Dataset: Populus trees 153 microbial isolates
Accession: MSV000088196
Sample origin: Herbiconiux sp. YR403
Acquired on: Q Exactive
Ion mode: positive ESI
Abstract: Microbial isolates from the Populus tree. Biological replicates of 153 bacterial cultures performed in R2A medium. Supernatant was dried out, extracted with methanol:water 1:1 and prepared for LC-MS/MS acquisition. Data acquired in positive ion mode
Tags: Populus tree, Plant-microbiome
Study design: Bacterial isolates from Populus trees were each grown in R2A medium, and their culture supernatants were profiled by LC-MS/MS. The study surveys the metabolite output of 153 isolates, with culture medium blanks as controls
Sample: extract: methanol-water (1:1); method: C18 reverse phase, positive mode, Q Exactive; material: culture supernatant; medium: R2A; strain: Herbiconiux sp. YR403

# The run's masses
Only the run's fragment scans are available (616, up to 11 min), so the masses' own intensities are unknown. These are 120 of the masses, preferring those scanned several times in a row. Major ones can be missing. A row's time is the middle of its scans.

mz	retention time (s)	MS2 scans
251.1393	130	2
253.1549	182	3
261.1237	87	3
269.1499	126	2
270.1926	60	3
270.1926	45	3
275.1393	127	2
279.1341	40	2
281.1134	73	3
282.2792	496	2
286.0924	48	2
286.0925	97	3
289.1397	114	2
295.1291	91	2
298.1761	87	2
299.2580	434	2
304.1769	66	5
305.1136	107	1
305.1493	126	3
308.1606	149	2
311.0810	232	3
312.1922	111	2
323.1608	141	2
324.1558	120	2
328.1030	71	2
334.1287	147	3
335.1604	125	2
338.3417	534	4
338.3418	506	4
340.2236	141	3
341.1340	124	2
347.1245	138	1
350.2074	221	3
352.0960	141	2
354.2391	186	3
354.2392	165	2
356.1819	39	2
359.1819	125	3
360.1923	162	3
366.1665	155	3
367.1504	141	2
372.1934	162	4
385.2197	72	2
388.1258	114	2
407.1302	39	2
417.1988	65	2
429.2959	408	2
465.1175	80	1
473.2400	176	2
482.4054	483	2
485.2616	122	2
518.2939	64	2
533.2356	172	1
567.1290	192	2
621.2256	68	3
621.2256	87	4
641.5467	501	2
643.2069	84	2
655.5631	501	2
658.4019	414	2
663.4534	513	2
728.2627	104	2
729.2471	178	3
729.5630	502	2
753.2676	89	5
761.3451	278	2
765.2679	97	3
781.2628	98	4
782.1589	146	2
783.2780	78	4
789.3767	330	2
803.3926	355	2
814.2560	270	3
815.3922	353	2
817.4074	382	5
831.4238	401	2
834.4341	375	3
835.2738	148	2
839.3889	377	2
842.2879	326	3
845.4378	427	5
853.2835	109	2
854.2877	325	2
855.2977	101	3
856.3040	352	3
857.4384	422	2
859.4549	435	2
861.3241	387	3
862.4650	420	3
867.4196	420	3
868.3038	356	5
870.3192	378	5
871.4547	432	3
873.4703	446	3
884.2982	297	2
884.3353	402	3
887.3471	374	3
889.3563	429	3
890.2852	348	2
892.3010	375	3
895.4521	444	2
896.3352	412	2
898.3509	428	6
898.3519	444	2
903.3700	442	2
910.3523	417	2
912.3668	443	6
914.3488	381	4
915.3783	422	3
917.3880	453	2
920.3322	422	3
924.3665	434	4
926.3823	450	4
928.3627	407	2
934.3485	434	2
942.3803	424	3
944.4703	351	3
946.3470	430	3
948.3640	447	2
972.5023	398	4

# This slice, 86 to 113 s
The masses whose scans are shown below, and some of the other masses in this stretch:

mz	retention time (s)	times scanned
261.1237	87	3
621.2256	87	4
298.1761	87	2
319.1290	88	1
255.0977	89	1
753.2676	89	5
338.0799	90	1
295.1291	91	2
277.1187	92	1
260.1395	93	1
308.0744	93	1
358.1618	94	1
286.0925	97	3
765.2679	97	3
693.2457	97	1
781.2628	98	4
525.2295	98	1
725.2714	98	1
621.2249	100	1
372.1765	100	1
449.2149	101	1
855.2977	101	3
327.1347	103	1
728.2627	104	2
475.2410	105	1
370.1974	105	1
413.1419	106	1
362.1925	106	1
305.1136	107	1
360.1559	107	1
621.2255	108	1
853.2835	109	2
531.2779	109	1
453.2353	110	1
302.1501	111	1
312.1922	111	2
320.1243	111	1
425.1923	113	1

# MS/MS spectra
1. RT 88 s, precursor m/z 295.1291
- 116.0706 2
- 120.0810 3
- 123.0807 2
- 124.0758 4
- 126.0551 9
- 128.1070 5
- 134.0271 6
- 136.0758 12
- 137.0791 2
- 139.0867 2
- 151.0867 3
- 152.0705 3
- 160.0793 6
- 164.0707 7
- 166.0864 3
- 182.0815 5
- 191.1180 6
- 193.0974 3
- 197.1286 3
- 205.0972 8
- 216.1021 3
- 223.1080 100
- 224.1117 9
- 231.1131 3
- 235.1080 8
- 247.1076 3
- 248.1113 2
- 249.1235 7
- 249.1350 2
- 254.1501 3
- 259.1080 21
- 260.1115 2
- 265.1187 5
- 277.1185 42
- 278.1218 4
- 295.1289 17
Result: Ion formula C14H19N2O5+; adduct and structure open. Confidence 1.00.
Peak formulas, by exact mass:
- 126.0551 C6H8NO2+
- 128.1070 C7H14NO+
- 136.0758 C8H10NO+
- 164.0707 C9H10NO2+
- 182.0815 C9H12NO3+
- 191.1180 C11H15N2O+
- 205.0972 C11H13N2O2+ (C3H6O3 lost)
- 223.1080 C11H15N2O3+ (C3H4O2 lost)
- 235.1080 C12H15N2O3+ (C2H4O2 lost)
- 249.1235 C13H17N2O3+ (CH2O2 lost)
- 259.1080 C14H15N2O3+ (2 H2O lost)
- 265.1187 C13H17N2O4+ (CH2O lost)
- 277.1185 C14H17N2O4+ (H2O lost)
- 295.1289 precursor

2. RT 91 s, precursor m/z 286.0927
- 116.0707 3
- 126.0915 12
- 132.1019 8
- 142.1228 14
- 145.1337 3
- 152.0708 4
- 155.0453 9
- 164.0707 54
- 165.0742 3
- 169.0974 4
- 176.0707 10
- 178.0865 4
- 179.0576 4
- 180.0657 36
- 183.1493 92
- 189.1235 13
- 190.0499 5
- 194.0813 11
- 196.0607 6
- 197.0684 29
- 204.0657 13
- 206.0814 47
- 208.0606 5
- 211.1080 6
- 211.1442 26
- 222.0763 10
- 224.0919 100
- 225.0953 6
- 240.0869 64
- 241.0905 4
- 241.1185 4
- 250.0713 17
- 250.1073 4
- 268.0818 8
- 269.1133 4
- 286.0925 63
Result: C12H16NO7+; most likely C12H15NO7 as [M+H]+. No structure assigned. Confidence 0.93.
Peak formulas, by exact mass:
- 126.0915 C7H12NO+
- 152.0708 C8H10NO2+
- 164.0707 C9H10NO2+
- 176.0707 C10H10NO2+
- 180.0657 C9H10NO3+
- 190.0499 C10H8NO3+
- 194.0813 C10H12NO3+ (C2H4O4 lost)
- 196.0607 C9H10NO4+ (C3H6O3 lost)
- 197.0684 C9H11NO4+•
- 204.0657 C11H10NO3+
- 206.0814 C11H12NO3+ (CH4O4 lost)
- 208.0606 C10H10NO4+ (C2H6O3 lost)
- 222.0763 C11H12NO4+ (CH2O2 + H2O lost)
- 224.0919 C11H14NO4+ (CH2O3 lost)
- 240.0869 C11H14NO5+ (CH2O2 lost)
- 250.0713 C12H12NO5+ (2 H2O lost)
- 268.0818 C12H14NO6+ (H2O lost)
- 286.0925 precursor

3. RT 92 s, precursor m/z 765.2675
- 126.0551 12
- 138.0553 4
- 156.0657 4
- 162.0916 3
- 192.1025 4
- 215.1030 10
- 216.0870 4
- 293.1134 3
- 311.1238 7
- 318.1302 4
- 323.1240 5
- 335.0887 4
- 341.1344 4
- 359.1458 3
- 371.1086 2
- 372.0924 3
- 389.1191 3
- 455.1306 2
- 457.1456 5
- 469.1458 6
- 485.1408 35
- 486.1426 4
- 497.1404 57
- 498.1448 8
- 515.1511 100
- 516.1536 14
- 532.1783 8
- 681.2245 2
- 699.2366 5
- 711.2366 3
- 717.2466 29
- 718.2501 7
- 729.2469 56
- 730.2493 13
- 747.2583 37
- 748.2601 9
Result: Mass differences fit H2O to 747.2583, 2 H2O to 729.2469. Low-mass fragments fit 126.0551 C6H8NO2+.

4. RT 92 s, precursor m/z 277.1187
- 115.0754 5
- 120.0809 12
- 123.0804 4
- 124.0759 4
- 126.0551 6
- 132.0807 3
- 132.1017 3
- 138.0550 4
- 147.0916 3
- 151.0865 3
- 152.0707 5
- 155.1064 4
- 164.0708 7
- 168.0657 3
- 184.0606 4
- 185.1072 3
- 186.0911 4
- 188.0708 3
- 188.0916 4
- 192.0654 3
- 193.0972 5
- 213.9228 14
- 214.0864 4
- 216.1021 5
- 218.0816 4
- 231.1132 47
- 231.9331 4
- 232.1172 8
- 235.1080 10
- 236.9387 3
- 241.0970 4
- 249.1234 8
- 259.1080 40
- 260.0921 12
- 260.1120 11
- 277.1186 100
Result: Ion formula C14H17N2O4+; adduct and structure open. Confidence 0.99.
Peak formulas, by exact mass:
- 115.0754 C6H11O2+
- 120.0809 C8H10N+
- 123.0804 C8H11O+
- 124.0759 C7H10NO+
- 126.0551 C6H8NO2+
- 132.0807 C9H10N+
- 138.0550 C7H8NO2+
- 147.0916 C9H11N2+
- 151.0865 C8H11N2O+
- 152.0707 C8H10NO2+
- 164.0708 C9H10NO2+
- 168.0657 C8H10NO3+
- 184.0606 C8H10NO4+ (C6H7N lost)
- 185.1072 C12H13N2+ (C2H4O4 lost)
- 186.0911 C12H12NO+ (C2H5NO3 lost)
- 188.0708 C11H10NO2+ (C3H7NO2 lost)
- 188.0916 C8H14NO4+ (C6H3N lost)
- 192.0654 C10H10NO3+ (C4H7NO lost)
- 193.0972 C10H13N2O2+ (C4H4O2 lost)
- 214.0864 C13H12NO2+ (CH5NO2 lost)
- 216.1021 C13H14NO2+ (CH3NO2 lost)
- 218.0816 C12H12NO3+ (C2H5NO lost)
- 231.1132 C13H15N2O2+ (CH2O2 lost)
- 235.1080 C12H15N2O3+ (C2H2O lost)
- 241.0970 C14H13N2O2+ (2 H2O lost)
- 249.1234 C13H17N2O3+ (CO lost)
- 259.1080 C14H15N2O3+ (H2O lost)
- 260.0921 C14H14NO4+ (NH3 lost)
- 277.1186 precursor

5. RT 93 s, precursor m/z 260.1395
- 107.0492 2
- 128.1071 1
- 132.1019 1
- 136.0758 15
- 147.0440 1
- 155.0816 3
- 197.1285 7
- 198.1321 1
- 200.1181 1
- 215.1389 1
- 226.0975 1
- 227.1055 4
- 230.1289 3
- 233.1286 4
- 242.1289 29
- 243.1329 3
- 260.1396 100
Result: C14H18N3O2+; most likely C14H17N3O2 as [M+H]+. No structure assigned. Confidence 0.94.
Peak formulas, by exact mass:
- 107.0492 C7H7O+
- 136.0758 C8H10NO+
- 155.0816 C7H11N2O2+
- 227.1055 C13H13N3O+•
- 230.1289 C13H16N3O+ (CH2O lost)
- 233.1286 C13H17N2O2+ (HCN lost)
- 242.1289 C14H16N3O+ (H2O lost)
- 260.1396 precursor

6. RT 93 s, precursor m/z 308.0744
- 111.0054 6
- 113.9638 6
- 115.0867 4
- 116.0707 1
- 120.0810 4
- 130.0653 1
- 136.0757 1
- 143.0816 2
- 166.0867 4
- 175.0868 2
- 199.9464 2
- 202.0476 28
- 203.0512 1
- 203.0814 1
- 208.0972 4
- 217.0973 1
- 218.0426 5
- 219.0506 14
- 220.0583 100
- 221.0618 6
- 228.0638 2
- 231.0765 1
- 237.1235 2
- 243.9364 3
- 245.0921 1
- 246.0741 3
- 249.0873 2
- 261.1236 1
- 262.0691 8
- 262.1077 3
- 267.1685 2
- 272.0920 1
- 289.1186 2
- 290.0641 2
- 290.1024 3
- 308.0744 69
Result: Comes out with scan 2, and together they fit one molecule, C12H15NO7, as [M+H]+ there and [M+Na]+ here. That would make the ion C12H15NNaO7+.
Peak formulas, by exact mass:
- 111.0054 C3H4NaO3+
- 120.0810 C8H10N+
- 166.0867 C9H12NO2+
- 202.0476 C9H9NNaO3+
- 218.0426 C9H9NNaO4+ (C3H6O3 lost)
- 219.0506 C8H11O7+ (C4H4NNa lost)
- 220.0583 C9H11NNaO4+ (C3H4O3 lost)
- 262.0691 C11H13NNaO5+ (CH2O2 lost)
- 308.0744 precursor

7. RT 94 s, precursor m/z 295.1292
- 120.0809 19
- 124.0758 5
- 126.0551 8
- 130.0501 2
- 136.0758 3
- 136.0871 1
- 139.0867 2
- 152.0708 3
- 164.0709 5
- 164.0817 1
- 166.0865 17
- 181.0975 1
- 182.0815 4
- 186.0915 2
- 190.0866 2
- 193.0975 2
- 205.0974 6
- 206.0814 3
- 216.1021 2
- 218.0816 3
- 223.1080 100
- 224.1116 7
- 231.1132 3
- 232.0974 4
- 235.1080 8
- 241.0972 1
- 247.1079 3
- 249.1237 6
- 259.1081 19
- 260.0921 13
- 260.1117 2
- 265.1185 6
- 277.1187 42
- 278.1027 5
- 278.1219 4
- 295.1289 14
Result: Ion formula C14H19N2O5+; adduct and structure open. Confidence 1.00.
Peak formulas, by exact mass:
- 120.0809 C8H10N+
- 124.0758 C7H10NO+
- 126.0551 C6H8NO2+
- 164.0709 C9H10NO2+
- 166.0865 C9H12NO2+
- 182.0815 C9H12NO3+
- 205.0974 C11H13N2O2+ (C3H6O3 lost)
- 223.1080 C11H15N2O3+ (C3H4O2 lost)
- 235.1080 C12H15N2O3+ (C2H4O2 lost)
- 249.1237 C13H17N2O3+ (CH2O2 lost)
- 259.1081 C14H15N2O3+ (2 H2O lost)
- 260.0921 C14H14NO4+ (H2O + NH3 lost)
- 265.1185 C13H17N2O4+ (CH2O lost)
- 277.1187 C14H17N2O4+ (H2O lost)
- 278.1027 C14H16NO5+ (NH3 lost)
- 295.1289 precursor

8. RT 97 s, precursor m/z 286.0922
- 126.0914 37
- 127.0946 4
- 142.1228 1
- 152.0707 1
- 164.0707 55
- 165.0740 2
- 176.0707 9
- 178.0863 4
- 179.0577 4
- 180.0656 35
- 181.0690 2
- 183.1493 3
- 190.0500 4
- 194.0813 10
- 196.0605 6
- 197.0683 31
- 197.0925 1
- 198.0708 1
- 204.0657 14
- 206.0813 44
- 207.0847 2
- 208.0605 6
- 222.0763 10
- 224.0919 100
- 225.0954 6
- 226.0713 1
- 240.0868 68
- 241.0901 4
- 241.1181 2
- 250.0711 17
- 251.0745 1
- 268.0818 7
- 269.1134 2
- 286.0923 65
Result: C12H16NO7+; most likely C12H15NO7 as [M+H]+. No structure assigned. Confidence 0.96.
Peak formulas, by exact mass:
- 126.0914 C7H12NO+
- 164.0707 C9H10NO2+
- 176.0707 C10H10NO2+
- 180.0656 C9H10NO3+
- 190.0500 C10H8NO3+
- 194.0813 C10H12NO3+ (C2H4O4 lost)
- 196.0605 C9H10NO4+ (C3H6O3 lost)
- 197.0683 C9H11NO4+•
- 204.0657 C11H10NO3+
- 206.0813 C11H12NO3+ (CH4O4 lost)
- 208.0605 C10H10NO4+ (C2H6O3 lost)
- 222.0763 C11H12NO4+ (CH2O2 + H2O lost)
- 224.0919 C11H14NO4+ (CH2O3 lost)
- 240.0868 C11H14NO5+ (CH2O2 lost)
- 250.0711 C12H12NO5+ (2 H2O lost)
- 268.0818 C12H14NO6+ (H2O lost)
- 286.0923 precursor

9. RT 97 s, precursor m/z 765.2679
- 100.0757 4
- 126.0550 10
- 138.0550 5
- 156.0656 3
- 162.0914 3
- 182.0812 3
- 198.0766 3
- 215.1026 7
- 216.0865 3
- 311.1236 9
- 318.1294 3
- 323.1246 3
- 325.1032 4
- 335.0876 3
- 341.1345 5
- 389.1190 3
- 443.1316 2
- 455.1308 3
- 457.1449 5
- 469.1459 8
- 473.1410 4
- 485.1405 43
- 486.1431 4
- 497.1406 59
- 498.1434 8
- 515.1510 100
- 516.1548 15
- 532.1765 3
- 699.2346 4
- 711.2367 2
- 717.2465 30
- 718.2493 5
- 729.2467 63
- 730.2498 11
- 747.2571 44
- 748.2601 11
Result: Mass differences fit H2O to 747.2571, 2 H2O to 729.2467. Low-mass fragments fit 138.0550 C7H8NO2+, 126.0550 C6H8NO2+.

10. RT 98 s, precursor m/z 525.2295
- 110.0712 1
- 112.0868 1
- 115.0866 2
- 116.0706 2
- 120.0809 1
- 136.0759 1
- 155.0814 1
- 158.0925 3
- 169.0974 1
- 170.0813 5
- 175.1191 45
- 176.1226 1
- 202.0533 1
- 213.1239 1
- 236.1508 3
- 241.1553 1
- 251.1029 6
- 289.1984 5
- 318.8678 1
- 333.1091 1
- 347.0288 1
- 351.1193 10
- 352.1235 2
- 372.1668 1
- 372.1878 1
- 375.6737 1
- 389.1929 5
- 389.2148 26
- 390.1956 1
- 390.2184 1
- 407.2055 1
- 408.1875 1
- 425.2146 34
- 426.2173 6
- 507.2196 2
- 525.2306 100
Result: Low-mass fragments fit 170.0813 C8H12NO3+, 158.0925 C6H12N3O2+.

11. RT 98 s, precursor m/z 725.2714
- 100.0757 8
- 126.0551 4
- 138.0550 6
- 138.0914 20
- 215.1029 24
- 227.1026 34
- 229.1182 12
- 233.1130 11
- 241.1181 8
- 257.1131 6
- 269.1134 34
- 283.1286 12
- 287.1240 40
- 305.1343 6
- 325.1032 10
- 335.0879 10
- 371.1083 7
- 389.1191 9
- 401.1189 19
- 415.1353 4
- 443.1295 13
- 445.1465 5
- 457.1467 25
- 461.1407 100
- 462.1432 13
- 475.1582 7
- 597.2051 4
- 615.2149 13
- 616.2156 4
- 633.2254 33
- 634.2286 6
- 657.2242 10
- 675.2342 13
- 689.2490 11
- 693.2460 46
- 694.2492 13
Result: Mass differences fit CH4O to 693.2460, 2 H2O to 689.2490. Low-mass fragments fit 138.0914 C8H12NO+, 138.0550 C7H8NO2+, 100.0757 C5H10NO+. Formula candidates: C28H45N4O18+ 0.16.

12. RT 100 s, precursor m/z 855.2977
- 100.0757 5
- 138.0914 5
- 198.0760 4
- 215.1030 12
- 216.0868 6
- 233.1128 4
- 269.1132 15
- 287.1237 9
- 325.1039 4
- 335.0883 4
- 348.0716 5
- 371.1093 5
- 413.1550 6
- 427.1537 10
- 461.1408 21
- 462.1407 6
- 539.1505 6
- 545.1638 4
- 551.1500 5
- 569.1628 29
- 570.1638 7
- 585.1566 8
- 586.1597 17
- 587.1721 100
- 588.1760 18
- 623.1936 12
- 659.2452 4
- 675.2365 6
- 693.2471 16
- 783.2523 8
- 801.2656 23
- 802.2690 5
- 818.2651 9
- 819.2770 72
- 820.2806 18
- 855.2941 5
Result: Mass differences fit 2 H2O to 819.2770, 3 H2O to 801.2656, C6H10O5 to 693.2471. Low-mass fragments fit 100.0757 C5H10NO+.

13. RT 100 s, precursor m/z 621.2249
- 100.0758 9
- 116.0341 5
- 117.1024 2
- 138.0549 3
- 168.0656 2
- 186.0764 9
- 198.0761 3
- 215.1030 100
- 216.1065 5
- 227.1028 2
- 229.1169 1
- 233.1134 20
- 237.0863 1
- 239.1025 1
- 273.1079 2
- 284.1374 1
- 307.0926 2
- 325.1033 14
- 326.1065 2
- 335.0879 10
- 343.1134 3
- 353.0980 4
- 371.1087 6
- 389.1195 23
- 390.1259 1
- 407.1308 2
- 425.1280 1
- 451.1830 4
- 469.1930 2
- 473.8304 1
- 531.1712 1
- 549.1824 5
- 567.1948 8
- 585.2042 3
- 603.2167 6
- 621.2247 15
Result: Best ion formula, uncertain: C24H37N4O15+. Confidence 0.59.
Peak formulas, by exact mass:
- 100.0758 C5H10NO+
- 116.0341 C4H6NO3+
- 186.0764 C8H12NO4+
- 215.1030 C9H15N2O4+
- 233.1134 C9H17N2O5+
- 325.1033 C14H17N2O7+
- 335.0879 C15H15N2O7+
- 353.0980 C15H17N2O8+
- 371.1087 C15H19N2O9+
- 389.1195 C15H21N2O10+
- 567.1948 C24H31N4O12+ (3 H2O lost)
- 603.2167 C24H35N4O14+ (H2O lost)
- 621.2247 precursor

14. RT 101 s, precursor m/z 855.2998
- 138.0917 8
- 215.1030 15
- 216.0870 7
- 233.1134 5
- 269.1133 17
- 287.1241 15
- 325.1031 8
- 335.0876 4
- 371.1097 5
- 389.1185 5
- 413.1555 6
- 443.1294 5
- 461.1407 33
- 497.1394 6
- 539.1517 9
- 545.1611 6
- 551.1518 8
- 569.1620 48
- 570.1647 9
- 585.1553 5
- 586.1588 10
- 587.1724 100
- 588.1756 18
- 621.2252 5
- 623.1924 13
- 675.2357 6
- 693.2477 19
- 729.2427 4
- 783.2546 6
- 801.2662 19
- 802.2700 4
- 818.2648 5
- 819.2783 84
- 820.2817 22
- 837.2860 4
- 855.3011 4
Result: Mass differences fit 2 H2O to 819.2783, 3 H2O to 801.2662, C6H10O5 to 693.2477. Low-mass fragments fit 138.0917 C8H12NO+.

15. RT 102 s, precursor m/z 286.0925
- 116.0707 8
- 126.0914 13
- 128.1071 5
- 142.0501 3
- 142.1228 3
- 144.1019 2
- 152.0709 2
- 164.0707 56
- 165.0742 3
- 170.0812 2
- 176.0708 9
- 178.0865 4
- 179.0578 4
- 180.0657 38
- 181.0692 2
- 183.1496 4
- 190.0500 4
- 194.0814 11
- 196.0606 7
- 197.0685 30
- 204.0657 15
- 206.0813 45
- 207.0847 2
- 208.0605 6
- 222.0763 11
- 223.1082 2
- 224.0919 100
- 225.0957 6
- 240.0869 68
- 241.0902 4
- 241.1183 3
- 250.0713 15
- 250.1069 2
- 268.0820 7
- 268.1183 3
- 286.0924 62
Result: C12H16NO7+; most likely C12H15NO7 as [M+H]+. No structure assigned. Confidence 0.96.
Peak formulas, by exact mass:
- 116.0707 C5H10NO2+
- 126.0914 C7H12NO+
- 164.0707 C9H10NO2+
- 176.0708 C10H10NO2+
- 178.0865 C10H12NO2+
- 180.0657 C9H10NO3+
- 194.0814 C10H12NO3+ (C2H4O4 lost)
- 196.0606 C9H10NO4+ (C3H6O3 lost)
- 197.0685 C9H11NO4+•
- 204.0657 C11H10NO3+
- 206.0813 C11H12NO3+ (CH4O4 lost)
- 208.0605 C10H10NO4+ (C2H6O3 lost)
- 222.0763 C11H12NO4+ (CH2O2 + H2O lost)
- 224.0919 C11H14NO4+ (CH2O3 lost)
- 240.0869 C11H14NO5+ (CH2O2 lost)
- 250.0713 C12H12NO5+ (2 H2O lost)
- 268.0820 C12H14NO6+ (H2O lost)
- 286.0924 precursor

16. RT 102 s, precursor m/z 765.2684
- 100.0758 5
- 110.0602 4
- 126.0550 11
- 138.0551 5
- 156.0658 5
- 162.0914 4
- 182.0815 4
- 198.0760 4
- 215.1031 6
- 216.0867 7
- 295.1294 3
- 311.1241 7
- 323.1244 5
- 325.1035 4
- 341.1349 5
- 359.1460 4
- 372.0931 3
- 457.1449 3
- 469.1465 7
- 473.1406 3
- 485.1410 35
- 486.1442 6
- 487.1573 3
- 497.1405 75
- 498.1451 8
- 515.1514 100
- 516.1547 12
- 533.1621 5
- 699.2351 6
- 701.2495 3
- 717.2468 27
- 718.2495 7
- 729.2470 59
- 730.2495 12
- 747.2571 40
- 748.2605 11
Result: Mass differences fit H2O to 747.2571, 2 H2O to 729.2470. Low-mass fragments fit 156.0658 C7H10NO3+, 138.0551 C7H8NO2+, 126.0550 C6H8NO2+, 100.0758 C5H10NO+.

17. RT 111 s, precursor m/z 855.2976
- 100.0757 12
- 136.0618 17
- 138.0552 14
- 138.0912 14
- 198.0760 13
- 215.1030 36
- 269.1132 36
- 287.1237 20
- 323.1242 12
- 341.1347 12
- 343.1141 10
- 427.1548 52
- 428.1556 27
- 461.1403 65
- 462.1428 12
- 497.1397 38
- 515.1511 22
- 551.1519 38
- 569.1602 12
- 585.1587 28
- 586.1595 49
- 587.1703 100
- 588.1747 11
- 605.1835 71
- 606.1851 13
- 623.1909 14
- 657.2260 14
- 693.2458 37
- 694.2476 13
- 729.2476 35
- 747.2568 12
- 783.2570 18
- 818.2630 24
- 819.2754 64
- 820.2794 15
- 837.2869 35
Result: Mass differences fit H2O to 837.2869, 2 H2O to 819.2754, C6H10O5 to 693.2458. Low-mass fragments fit 138.0912 C8H12NO+, 138.0552 C7H8NO2+, 136.0618 C5H6N5+, 100.0757 C5H10NO+.

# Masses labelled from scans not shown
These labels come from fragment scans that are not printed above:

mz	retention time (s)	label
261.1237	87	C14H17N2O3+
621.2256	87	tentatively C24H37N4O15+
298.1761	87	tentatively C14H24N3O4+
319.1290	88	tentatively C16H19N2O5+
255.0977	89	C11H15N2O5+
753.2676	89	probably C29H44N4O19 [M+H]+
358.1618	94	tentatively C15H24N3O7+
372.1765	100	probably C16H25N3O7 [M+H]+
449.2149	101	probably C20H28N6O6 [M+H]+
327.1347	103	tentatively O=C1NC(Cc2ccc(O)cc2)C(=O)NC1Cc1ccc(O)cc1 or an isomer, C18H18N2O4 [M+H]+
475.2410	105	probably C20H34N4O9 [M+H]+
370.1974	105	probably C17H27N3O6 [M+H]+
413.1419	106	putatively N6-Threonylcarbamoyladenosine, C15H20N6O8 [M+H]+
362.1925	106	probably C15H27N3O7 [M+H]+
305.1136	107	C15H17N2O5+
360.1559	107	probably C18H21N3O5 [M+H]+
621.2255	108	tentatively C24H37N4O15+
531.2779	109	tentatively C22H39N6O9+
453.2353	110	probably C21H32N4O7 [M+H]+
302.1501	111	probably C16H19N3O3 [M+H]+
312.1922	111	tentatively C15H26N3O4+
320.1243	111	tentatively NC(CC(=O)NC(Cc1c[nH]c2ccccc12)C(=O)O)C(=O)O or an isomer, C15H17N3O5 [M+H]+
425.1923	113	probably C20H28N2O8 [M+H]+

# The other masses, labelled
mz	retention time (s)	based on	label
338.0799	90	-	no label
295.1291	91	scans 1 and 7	C14H19N2O5+
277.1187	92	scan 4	C14H17N2O4+
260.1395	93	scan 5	probably C14H17N3O2 [M+H]+
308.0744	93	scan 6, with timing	probably [M+Na]+ of the molecule that gives 286.0925 (C12H15NO7)
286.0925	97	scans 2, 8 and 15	probably C12H15NO7 [M+H]+
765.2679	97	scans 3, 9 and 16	no label
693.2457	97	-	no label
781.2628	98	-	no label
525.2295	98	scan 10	no label
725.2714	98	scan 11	no label
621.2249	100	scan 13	tentatively C24H37N4O15+
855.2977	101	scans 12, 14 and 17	no label
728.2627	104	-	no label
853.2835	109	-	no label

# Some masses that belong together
- At 97 s, 2 masses probably come from one molecule, C12H15NO7: 286.0925 [M+H]+ and 308.0744 [M+Na]+.